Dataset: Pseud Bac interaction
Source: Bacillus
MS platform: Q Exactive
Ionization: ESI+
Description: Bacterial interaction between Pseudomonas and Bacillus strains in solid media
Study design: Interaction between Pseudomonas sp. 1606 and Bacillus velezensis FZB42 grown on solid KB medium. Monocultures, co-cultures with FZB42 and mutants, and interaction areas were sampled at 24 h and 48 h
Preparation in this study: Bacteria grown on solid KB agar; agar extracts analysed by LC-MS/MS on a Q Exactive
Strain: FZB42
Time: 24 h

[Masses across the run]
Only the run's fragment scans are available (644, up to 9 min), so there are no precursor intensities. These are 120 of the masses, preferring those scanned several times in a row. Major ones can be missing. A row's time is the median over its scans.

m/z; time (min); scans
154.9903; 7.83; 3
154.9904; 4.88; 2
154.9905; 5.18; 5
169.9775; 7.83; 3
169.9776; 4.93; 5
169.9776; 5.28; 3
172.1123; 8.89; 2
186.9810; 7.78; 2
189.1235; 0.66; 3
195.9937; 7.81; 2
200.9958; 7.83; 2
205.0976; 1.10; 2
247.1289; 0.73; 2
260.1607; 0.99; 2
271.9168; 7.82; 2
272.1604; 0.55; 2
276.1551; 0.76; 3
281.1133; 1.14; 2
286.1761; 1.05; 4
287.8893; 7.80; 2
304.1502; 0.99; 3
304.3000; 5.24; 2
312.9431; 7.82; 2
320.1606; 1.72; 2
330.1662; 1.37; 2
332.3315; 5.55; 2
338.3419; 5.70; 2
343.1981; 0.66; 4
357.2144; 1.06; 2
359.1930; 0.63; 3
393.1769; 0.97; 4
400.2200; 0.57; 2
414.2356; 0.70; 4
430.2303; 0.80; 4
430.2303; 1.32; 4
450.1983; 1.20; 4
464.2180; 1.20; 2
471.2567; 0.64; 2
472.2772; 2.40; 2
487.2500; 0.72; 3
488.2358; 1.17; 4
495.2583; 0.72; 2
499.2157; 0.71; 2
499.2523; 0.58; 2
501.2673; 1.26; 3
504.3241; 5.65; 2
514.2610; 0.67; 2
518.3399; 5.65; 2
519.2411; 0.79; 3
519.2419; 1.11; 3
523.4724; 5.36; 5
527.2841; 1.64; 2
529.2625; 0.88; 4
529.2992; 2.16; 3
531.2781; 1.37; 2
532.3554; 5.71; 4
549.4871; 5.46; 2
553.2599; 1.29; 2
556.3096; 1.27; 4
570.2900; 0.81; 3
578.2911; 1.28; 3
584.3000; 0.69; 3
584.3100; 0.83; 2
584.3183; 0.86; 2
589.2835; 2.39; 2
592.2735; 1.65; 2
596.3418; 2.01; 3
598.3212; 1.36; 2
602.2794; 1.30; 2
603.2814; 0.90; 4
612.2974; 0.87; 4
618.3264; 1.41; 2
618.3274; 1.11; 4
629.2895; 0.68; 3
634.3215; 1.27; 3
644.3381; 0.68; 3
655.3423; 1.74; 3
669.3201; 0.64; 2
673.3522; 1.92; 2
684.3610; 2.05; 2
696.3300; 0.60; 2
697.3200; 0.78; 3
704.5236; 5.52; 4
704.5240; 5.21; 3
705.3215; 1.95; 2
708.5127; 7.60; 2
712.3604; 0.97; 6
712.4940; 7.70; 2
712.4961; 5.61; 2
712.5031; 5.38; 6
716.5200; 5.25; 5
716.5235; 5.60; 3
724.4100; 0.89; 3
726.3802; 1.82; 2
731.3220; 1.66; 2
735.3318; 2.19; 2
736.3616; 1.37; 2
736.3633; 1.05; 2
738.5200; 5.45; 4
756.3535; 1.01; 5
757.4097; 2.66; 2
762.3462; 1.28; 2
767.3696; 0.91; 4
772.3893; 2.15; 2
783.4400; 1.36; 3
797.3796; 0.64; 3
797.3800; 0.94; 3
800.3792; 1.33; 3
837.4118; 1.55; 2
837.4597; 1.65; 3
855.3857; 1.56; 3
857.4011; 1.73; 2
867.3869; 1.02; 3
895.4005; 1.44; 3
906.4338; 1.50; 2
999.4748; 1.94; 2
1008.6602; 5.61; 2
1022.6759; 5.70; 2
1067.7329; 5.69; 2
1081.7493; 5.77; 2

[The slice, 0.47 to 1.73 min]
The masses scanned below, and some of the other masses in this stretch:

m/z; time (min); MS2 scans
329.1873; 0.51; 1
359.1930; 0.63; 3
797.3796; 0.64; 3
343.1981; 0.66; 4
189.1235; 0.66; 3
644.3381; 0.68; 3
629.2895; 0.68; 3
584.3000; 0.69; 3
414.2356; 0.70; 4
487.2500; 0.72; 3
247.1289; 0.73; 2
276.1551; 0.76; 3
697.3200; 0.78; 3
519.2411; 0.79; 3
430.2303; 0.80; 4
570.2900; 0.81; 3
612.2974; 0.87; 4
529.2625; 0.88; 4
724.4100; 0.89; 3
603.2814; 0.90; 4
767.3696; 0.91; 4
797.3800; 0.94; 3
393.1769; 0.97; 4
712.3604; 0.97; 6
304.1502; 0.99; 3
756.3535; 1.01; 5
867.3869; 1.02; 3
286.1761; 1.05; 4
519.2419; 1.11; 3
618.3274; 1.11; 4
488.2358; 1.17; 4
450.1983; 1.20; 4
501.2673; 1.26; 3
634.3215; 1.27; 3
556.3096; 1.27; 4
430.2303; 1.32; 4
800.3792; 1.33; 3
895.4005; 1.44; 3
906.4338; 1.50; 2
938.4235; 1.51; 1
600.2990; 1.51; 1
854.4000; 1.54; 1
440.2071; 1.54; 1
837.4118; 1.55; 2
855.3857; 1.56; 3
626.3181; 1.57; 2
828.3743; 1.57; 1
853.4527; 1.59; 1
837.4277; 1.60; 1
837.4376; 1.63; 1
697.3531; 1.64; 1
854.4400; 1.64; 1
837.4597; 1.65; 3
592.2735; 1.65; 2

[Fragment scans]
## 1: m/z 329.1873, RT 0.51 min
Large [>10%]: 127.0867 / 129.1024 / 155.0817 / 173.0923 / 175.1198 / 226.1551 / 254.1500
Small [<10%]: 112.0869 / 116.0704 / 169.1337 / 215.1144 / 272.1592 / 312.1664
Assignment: Fragments with one fitting formula: 173.0923 C7H13N2O3+, 169.1337 C9H17N2O+, 129.1024 C6H13N2O+, 116.0704 C5H10NO2+. Ranked ion formulas (unconfirmed): C19H25N2O3+ 0.18. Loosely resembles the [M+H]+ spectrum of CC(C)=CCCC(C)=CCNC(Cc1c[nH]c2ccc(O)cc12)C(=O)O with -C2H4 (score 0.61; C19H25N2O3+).

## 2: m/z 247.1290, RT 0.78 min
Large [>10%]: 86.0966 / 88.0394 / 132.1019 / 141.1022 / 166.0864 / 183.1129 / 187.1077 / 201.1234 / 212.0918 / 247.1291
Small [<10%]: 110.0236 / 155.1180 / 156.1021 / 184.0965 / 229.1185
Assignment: Likely formula C10H18N2O5 ([M+H]+, ion C10H19N2O5+).
Peaks: 247.1291 = precursor | 229.1185 = C10H17N2O4+ | 212.0918 = C10H14NO4+ | 201.1234 = C9H17N2O3+ | 187.1077 = C8H15N2O3+ | 184.0965 = C9H14NO3+ | 183.1129 = C9H15N2O2+ | 166.0864 = C9H12NO2+ | 156.1021 = C8H14NO2+ | 155.1180 = C8H15N2O+ | 141.1022 = C7H13N2O+ | 132.1019 = C6H14NO2+ | 110.0236 = C5H4NO2+ | 88.0394 = C3H6NO2+ | 86.0966 = C5H12N+

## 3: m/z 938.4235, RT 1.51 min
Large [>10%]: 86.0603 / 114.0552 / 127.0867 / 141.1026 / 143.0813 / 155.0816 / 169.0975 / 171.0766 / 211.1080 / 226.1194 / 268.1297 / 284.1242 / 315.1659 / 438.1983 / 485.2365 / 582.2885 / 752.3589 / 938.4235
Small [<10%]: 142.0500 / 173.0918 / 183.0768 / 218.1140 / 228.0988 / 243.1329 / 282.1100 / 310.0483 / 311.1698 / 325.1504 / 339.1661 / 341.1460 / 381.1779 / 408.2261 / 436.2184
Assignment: Ion formula probably C39H60N11O16+.
Peaks: 938.4235 = precursor | 284.1242 = C12H18N3O5+ | 226.1194 = C10H16N3O3+ | 211.1080 = C10H15N2O3+ | 183.0768 = C8H11N2O3+ | 173.0918 = C7H13N2O3+ | 171.0766 = C7H11N2O3+ | 169.0975 = C8H13N2O2+ | 143.0813 = C6H11N2O2+ | 142.0500 = C6H8NO3+ | 141.1026 = C7H13N2O+ | 114.0552 = C5H8NO2+ | 86.0603 = C4H8NO+

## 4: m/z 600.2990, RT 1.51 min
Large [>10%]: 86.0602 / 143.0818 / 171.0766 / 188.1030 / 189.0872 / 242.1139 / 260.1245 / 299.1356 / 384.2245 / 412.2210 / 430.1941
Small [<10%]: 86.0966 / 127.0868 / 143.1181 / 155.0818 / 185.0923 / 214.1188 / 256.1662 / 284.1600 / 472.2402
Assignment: Likely formula C25H41N7O10 ([M+H]+, ion C25H42N7O10+).
Peaks: 472.2402 = C20H34N5O8+ | 430.1941 = C17H28N5O8+ | 299.1356 = C12H19N4O5+ | 284.1600 = C13H22N3O4+ | 256.1662 = C12H22N3O3+ | 214.1188 = C9H16N3O3+ | 189.0872 = C7H13N2O4+ | 188.1030 = C7H14N3O3+ | 185.0923 = C8H13N2O3+ | 171.0766 = C7H11N2O3+ | 143.1181 = C7H15N2O+ | 143.0818 = C6H11N2O2+ | 86.0966 = C5H12N+ | 86.0602 = C4H8NO+

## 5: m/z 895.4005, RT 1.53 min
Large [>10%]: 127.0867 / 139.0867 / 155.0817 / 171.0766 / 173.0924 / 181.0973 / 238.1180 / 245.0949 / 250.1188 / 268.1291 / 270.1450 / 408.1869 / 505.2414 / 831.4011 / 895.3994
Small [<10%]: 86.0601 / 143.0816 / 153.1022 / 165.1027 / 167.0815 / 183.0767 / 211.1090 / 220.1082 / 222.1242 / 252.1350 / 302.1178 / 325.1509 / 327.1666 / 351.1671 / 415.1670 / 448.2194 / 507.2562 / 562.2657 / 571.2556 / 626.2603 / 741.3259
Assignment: [M+H]+ of C38H58N10O13S; a weak lead is CSCCC(NC(=O)C1CCCN1C(=O)CNC(=O)C1CC(O)CN1C(=O)C1CCCN1C(=O)CNC(=O)C1CC(O)CN1C(=O)C1CCCN1C(=O)CN)C(=O)NCC(=O)O or something close to it.
Peaks: 895.3994 = precursor | 238.1180 = C11H16N3O3+ | 173.0924 = C7H13N2O3+ | 171.0766 = C7H11N2O3+ | 165.1027 = C9H13N2O+ | 153.1022 = C8H13N2O+ | 143.0816 = C6H11N2O2+ | 139.0867 = C7H11N2O+ | 86.0601 = C4H8NO+

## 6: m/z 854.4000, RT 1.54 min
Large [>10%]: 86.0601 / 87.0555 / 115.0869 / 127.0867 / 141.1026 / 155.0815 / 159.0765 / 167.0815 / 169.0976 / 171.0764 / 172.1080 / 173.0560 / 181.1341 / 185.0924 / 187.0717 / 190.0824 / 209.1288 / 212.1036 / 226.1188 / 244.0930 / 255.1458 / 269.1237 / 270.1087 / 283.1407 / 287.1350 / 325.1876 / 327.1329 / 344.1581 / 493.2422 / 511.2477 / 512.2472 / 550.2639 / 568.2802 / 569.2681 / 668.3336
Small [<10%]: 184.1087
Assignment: Fragments with one fitting formula: 173.0560 C6H9N2O4+, 172.1080 C7H14N3O2+, 171.0764 C7H11N2O3+, 169.0976 C8H13N2O2+, 159.0765 C6H11N2O3+, 141.1026 C7H13N2O+, 115.0869 C5H11N2O+, 87.0555 C3H7N2O+, 86.0601 C4H8NO+.

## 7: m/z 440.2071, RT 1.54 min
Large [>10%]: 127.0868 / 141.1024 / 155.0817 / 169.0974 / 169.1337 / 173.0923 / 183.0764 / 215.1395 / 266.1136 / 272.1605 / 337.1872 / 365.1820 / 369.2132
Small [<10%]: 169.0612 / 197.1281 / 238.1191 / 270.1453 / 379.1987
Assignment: Fragments with one fitting formula: 173.0923 C7H13N2O3+, 169.1337 C9H17N2O+, 169.0974 C8H13N2O2+, 169.0612 C7H9N2O3+, 141.1024 C7H13N2O+.

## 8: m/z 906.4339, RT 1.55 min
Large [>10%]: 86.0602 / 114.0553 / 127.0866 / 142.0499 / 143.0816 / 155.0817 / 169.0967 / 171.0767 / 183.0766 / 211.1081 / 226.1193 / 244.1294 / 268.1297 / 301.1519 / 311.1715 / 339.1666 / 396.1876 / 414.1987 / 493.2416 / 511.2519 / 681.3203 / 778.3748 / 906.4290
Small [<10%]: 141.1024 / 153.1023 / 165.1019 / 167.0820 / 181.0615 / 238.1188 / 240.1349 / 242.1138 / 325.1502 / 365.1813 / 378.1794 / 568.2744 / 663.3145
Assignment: Ion formula probably C39H60N11O14+.
Peaks: 906.4290 = precursor | 244.1294 = C10H18N3O4+ | 242.1138 = C10H16N3O4+ | 240.1349 = C11H18N3O3+ | 238.1188 = C11H16N3O3+ | 226.1193 = C10H16N3O3+ | 211.1081 = C10H15N2O3+ | 183.0766 = C8H11N2O3+ | 181.0615 = C8H9N2O3+ | 171.0767 = C7H11N2O3+ | 169.0967 = C8H13N2O2+ | 167.0820 = C8H11N2O2+ | 165.1019 = C9H13N2O+ | 153.1023 = C8H13N2O+ | 143.0816 = C6H11N2O2+ | 142.0499 = C6H8NO3+ | 141.1024 = C7H13N2O+ | 114.0553 = C5H8NO2+ | 86.0602 = C4H8NO+

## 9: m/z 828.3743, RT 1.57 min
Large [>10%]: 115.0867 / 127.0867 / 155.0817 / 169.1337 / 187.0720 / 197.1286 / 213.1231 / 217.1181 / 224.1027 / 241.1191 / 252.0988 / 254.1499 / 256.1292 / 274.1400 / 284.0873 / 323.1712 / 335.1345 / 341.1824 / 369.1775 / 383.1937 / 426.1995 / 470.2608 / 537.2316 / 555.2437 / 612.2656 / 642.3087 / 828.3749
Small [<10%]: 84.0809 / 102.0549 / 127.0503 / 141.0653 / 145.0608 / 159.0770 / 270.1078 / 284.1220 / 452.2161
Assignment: Ion formula probably C34H54N9O15+.
Peaks: 828.3749 = precursor | 284.0873 = C11H14N3O6+ | 270.1078 = C11H16N3O5+ | 256.1292 = C11H18N3O4+ | 254.1499 = C12H20N3O3+ | 224.1027 = C10H14N3O3+ | 217.1181 = C9H17N2O4+ | 213.1231 = C10H17N2O3+ | 197.1286 = C10H17N2O2+ | 169.1337 = C9H17N2O+ | 159.0770 = C6H11N2O3+ | 145.0608 = C5H9N2O3+ | 141.0653 = C6H9N2O2+ | 127.0503 = C5H7N2O2+ | 115.0867 = C5H11N2O+ | 102.0549 = C4H8NO2+ | 84.0809 = C5H10N+

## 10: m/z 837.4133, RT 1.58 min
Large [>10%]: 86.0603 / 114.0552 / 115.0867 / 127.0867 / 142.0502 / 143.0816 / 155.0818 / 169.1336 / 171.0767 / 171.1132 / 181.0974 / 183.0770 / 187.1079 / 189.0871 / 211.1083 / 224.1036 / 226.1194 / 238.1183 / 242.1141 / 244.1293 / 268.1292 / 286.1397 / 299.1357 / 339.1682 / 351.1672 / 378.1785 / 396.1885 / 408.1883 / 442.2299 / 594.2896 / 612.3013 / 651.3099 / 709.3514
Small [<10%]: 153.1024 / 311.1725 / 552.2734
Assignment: Ion formula probably C36H57N10O13+. A better scan would help confirm this.
Peaks: 286.1397 = C12H20N3O5+ | 268.1292 = C12H18N3O4+ | 244.1293 = C10H18N3O4+ | 238.1183 = C11H16N3O3+ | 226.1194 = C10H16N3O3+ | 224.1036 = C10H14N3O3+ | 211.1083 = C10H15N2O3+ | 189.0871 = C7H13N2O4+ | 187.1079 = C8H15N2O3+ | 183.0770 = C8H11N2O3+ | 181.0974 = C9H13N2O2+ | 171.1132 = C8H15N2O2+ | 171.0767 = C7H11N2O3+ | 169.1336 = C9H17N2O+ | 153.1024 = C8H13N2O+ | 143.0816 = C6H11N2O2+ | 142.0502 = C6H8NO3+ | 115.0867 = C5H11N2O+ | 114.0552 = C5H8NO2+ | 86.0603 = C4H8NO+

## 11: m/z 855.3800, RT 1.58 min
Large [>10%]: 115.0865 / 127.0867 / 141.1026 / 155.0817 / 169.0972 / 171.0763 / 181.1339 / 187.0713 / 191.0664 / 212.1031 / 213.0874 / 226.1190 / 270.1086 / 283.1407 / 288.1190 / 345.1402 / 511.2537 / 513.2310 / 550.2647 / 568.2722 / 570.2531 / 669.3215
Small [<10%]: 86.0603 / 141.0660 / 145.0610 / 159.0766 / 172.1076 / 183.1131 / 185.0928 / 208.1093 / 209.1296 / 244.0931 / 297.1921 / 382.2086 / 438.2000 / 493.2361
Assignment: Fragments with one fitting formula: 172.1076 C7H14N3O2+, 171.0763 C7H11N2O3+, 159.0766 C6H11N2O3+, 145.0610 C5H9N2O3+, 141.1026 C7H13N2O+, 141.0660 C6H9N2O2+, 115.0865 C5H11N2O+, 86.0603 C4H8NO+.

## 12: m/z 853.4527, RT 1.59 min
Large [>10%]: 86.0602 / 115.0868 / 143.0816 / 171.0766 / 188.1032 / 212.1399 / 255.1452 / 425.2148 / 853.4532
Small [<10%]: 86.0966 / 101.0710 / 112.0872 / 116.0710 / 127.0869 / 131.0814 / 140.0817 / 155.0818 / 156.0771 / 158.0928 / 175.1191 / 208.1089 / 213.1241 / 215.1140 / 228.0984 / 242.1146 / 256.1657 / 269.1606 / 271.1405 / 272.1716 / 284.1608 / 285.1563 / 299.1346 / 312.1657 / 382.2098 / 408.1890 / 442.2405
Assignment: Ion formula probably C36H61N12O12+.
Peaks: 853.4532 = precursor | 272.1716 = C11H22N5O3+ | 256.1657 = C12H22N3O3+ | 215.1140 = C8H15N4O3+ | 213.1241 = C10H17N2O3+ | 212.1399 = C10H18N3O2+ | 208.1089 = C10H14N3O2+ | 188.1032 = C7H14N3O3+ | 175.1191 = C6H15N4O2+ | 171.0766 = C7H11N2O3+ | 158.0928 = C6H12N3O2+ | 156.0771 = C6H10N3O2+ | 143.0816 = C6H11N2O2+ | 140.0817 = C6H10N3O+ | 131.0814 = C5H11N2O2+ | 116.0710 = C5H10NO2+ | 115.0868 = C5H11N2O+ | 112.0872 = C5H10N3+ | 101.0710 = C4H9N2O+ | 86.0966 = C5H12N+ | 86.0602 = C4H8NO+

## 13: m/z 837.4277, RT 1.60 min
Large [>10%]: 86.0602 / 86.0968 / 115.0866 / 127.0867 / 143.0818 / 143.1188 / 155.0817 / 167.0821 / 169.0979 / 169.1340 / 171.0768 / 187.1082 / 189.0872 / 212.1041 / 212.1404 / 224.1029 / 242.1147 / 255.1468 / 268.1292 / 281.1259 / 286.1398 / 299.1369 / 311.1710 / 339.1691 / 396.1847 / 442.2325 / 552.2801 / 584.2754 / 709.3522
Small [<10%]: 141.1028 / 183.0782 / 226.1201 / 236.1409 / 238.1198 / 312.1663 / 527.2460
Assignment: Fragments with one fitting formula: 171.0768 C7H11N2O3+, 169.1340 C9H17N2O+, 143.1188 C7H15N2O+, 143.0818 C6H11N2O2+, 141.1028 C7H13N2O+, 115.0866 C5H11N2O+, 86.0968 C5H12N+, 86.0602 C4H8NO+.

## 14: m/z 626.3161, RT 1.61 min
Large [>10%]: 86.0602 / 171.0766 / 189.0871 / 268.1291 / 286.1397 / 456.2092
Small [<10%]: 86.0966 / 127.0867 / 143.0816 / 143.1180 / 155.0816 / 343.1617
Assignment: Likely formula C27H43N7O10 ([M+H]+, ion C27H44N7O10+).
Peaks: 456.2092 = C19H30N5O8+ | 286.1397 = C12H20N3O5+ | 268.1291 = C12H18N3O4+ | 189.0871 = C7H13N2O4+ | 171.0766 = C7H11N2O3+ | 143.1180 = C7H15N2O+ | 143.0816 = C6H11N2O2+ | 86.0966 = C5H12N+ | 86.0602 = C4H8NO+

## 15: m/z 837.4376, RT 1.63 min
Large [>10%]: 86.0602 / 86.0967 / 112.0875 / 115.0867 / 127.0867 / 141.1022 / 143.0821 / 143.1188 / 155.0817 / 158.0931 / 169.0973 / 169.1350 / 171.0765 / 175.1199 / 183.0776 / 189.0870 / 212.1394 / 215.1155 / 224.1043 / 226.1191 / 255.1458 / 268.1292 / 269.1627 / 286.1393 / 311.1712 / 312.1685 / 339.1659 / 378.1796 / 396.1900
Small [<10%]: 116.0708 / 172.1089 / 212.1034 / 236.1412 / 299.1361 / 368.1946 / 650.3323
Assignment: Fragments with one fitting formula: 171.0765 C7H11N2O3+, 143.1188 C7H15N2O+, 116.0708 C5H10NO2+, 115.0867 C5H11N2O+, 86.0967 C5H12N+, 86.0602 C4H8NO+.

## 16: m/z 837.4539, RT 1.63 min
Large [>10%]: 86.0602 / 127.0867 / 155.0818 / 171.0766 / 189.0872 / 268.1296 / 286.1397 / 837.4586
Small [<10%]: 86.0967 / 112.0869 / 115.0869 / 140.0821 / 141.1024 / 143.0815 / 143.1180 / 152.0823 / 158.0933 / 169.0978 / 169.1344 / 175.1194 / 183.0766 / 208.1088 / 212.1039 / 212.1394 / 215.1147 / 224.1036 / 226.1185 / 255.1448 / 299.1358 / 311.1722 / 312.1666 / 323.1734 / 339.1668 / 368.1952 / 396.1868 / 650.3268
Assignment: Likely formula C36H60N12O11 ([M+H]+, ion C36H61N12O11+). A better scan would help confirm this.
Peaks: 837.4586 = precursor | 368.1952 = C17H22N9O+ | 286.1397 = C12H20N3O5+ | 226.1185 = C10H16N3O3+ | 224.1036 = C10H14N3O3+ | 215.1147 = C8H15N4O3+ | 212.1394 = C10H18N3O2+ | 212.1039 = C9H14N3O3+ | 208.1088 = C10H14N3O2+ | 189.0872 = C7H13N2O4+ | 183.0766 = C8H11N2O3+ | 175.1194 = C6H15N4O2+ | 171.0766 = C7H11N2O3+ | 169.1344 = C9H17N2O+ | 169.0978 = C8H13N2O2+ | 158.0933 = C6H12N3O2+ | 152.0823 = C7H10N3O+ | 143.1180 = C7H15N2O+ | 143.0815 = C6H11N2O2+ | 141.1024 = C7H13N2O+ | 140.0821 = C6H10N3O+ | 115.0869 = C5H11N2O+ | 112.0869 = C5H10N3+ | 86.0967 = C5H12N+ | 86.0602 = C4H8NO+

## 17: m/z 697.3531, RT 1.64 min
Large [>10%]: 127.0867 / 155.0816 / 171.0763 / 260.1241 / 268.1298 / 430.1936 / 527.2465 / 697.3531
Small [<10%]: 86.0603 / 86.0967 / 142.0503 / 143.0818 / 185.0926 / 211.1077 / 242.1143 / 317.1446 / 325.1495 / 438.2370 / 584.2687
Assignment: Likely formula C30H48N8O11 ([M+H]+, ion C30H49N8O11+).
Peaks: 697.3531 = precursor | 584.2687 = C24H38N7O10+ | 430.1936 = C17H28N5O8+ | 260.1241 = C10H18N3O5+ | 211.1077 = C10H15N2O3+ | 185.0926 = C8H13N2O3+ | 171.0763 = C7H11N2O3+ | 143.0818 = C6H11N2O2+ | 142.0503 = C6H8NO3+ | 86.0967 = C5H12N+ | 86.0603 = C4H8NO+

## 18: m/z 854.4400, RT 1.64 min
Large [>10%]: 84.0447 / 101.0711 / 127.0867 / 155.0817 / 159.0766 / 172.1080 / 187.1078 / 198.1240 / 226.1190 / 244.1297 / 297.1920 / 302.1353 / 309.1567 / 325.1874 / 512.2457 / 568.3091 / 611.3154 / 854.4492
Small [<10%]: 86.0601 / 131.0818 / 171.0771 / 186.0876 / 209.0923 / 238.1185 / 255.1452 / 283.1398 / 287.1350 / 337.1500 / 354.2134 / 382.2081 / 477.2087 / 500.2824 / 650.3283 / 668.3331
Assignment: Ion formula probably C36H60N11O13+. Another ion of the same compound would help confirm this.
Peaks: 238.1185 = C11H16N3O3+ | 226.1190 = C10H16N3O3+ | 209.0923 = C10H13N2O3+ | 198.1240 = C9H16N3O2+ | 187.1078 = C8H15N2O3+ | 186.0876 = C7H12N3O3+ | 172.1080 = C7H14N3O2+ | 171.0771 = C7H11N2O3+ | 159.0766 = C6H11N2O3+ | 131.0818 = C5H11N2O2+ | 101.0711 = C4H9N2O+ | 86.0601 = C4H8NO+ | 84.0447 = C4H6NO+

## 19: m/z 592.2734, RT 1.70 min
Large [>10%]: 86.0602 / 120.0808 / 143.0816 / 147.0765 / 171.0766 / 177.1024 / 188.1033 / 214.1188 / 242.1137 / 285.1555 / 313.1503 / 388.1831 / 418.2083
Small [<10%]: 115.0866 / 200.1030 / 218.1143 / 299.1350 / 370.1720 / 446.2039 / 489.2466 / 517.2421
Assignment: Likely formula C26H37N7O9 ([M+H]+, ion C26H38N7O9+).
Possible structures for C26H37N7O9 [M+H]+ (probability): 0.15 CC(NC(=O)CNC(=O)C1CC(O)CN1C(=O)C(Cc1ccccc1)NC(=O)CN)C(=O)NC(C)C(=O)NCC(=O)O (in silico) | 0.85 other
Peaks: 517.2421 = C24H33N6O7+ | 489.2466 = C23H33N6O6+ | 446.2039 = C21H28N5O6+ | 388.1831 = C15H26N5O7+ | 370.1720 = C15H24N5O6+ | 242.1137 = C10H16N3O4+ | 214.1188 = C9H16N3O3+ | 200.1030 = C8H14N3O3+ | 188.1033 = C7H14N3O3+ | 177.1024 = C10H13N2O+ | 171.0766 = C7H11N2O3+ | 147.0765 = C5H11N2O3+ | 143.0816 = C6H11N2O2+ | 120.0808 = C8H10N+ | 115.0866 = C5H11N2O+ | 86.0602 = C4H8NO+

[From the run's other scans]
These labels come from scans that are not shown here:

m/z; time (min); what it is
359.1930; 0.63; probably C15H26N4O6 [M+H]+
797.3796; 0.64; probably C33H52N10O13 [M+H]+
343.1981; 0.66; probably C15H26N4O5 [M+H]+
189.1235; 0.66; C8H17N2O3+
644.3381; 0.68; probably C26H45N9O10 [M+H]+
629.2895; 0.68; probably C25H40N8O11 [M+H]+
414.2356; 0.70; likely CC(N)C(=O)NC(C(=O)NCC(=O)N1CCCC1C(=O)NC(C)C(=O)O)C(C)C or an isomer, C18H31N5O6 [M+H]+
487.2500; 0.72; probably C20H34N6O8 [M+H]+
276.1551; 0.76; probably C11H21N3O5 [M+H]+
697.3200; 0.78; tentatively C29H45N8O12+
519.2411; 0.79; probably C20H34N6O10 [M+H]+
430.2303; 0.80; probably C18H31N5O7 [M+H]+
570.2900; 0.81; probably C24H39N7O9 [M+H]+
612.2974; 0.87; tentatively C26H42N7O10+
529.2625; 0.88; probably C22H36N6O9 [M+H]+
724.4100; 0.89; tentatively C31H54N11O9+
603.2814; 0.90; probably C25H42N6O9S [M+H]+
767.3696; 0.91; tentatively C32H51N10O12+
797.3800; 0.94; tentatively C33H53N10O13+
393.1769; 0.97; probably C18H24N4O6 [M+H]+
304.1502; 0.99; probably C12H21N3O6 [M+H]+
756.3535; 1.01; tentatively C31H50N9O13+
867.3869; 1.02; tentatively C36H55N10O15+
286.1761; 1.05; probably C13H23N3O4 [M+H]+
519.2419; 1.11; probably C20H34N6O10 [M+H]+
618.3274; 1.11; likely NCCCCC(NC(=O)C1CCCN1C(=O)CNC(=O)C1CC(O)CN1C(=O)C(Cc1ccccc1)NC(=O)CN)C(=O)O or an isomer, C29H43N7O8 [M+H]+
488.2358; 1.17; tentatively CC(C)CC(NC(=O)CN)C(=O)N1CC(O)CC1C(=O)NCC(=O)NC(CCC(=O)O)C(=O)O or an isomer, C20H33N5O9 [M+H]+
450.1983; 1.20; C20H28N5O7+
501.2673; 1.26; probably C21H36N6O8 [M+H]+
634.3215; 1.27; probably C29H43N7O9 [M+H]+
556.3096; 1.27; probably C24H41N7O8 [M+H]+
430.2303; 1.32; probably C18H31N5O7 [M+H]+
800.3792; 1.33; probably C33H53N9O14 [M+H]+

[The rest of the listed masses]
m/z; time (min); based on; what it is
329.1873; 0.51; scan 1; no label
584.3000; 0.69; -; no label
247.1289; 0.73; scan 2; probably C10H18N2O5 [M+H]+
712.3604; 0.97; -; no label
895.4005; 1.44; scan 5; tentatively CSCCC(NC(=O)C1CCCN1C(=O)CNC(=O)C1CC(O)CN1C(=O)C1CCCN1C(=O)CNC(=O)C1CC(O)CN1C(=O)C1CCCN1C(=O)CN)C(=O)NCC(=O)O or an isomer, C38H58N10O13S [M+H]+
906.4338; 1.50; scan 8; tentatively C39H60N11O14+
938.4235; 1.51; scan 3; tentatively C39H60N11O16+
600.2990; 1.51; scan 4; probably C25H41N7O10 [M+H]+
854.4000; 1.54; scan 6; no label
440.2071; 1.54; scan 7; no label
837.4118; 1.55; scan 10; tentatively C36H57N10O13+
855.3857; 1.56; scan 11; no label
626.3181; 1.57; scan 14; probably C27H43N7O10 [M+H]+
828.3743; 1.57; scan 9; tentatively C34H54N9O15+
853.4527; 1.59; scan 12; tentatively C36H61N12O12+
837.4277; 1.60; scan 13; no label
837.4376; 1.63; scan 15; no label
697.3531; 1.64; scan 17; probably C30H48N8O11 [M+H]+
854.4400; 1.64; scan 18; tentatively C36H60N11O13+
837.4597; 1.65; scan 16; probably C36H60N12O11 [M+H]+
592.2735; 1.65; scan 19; probably C26H37N7O9 [M+H]+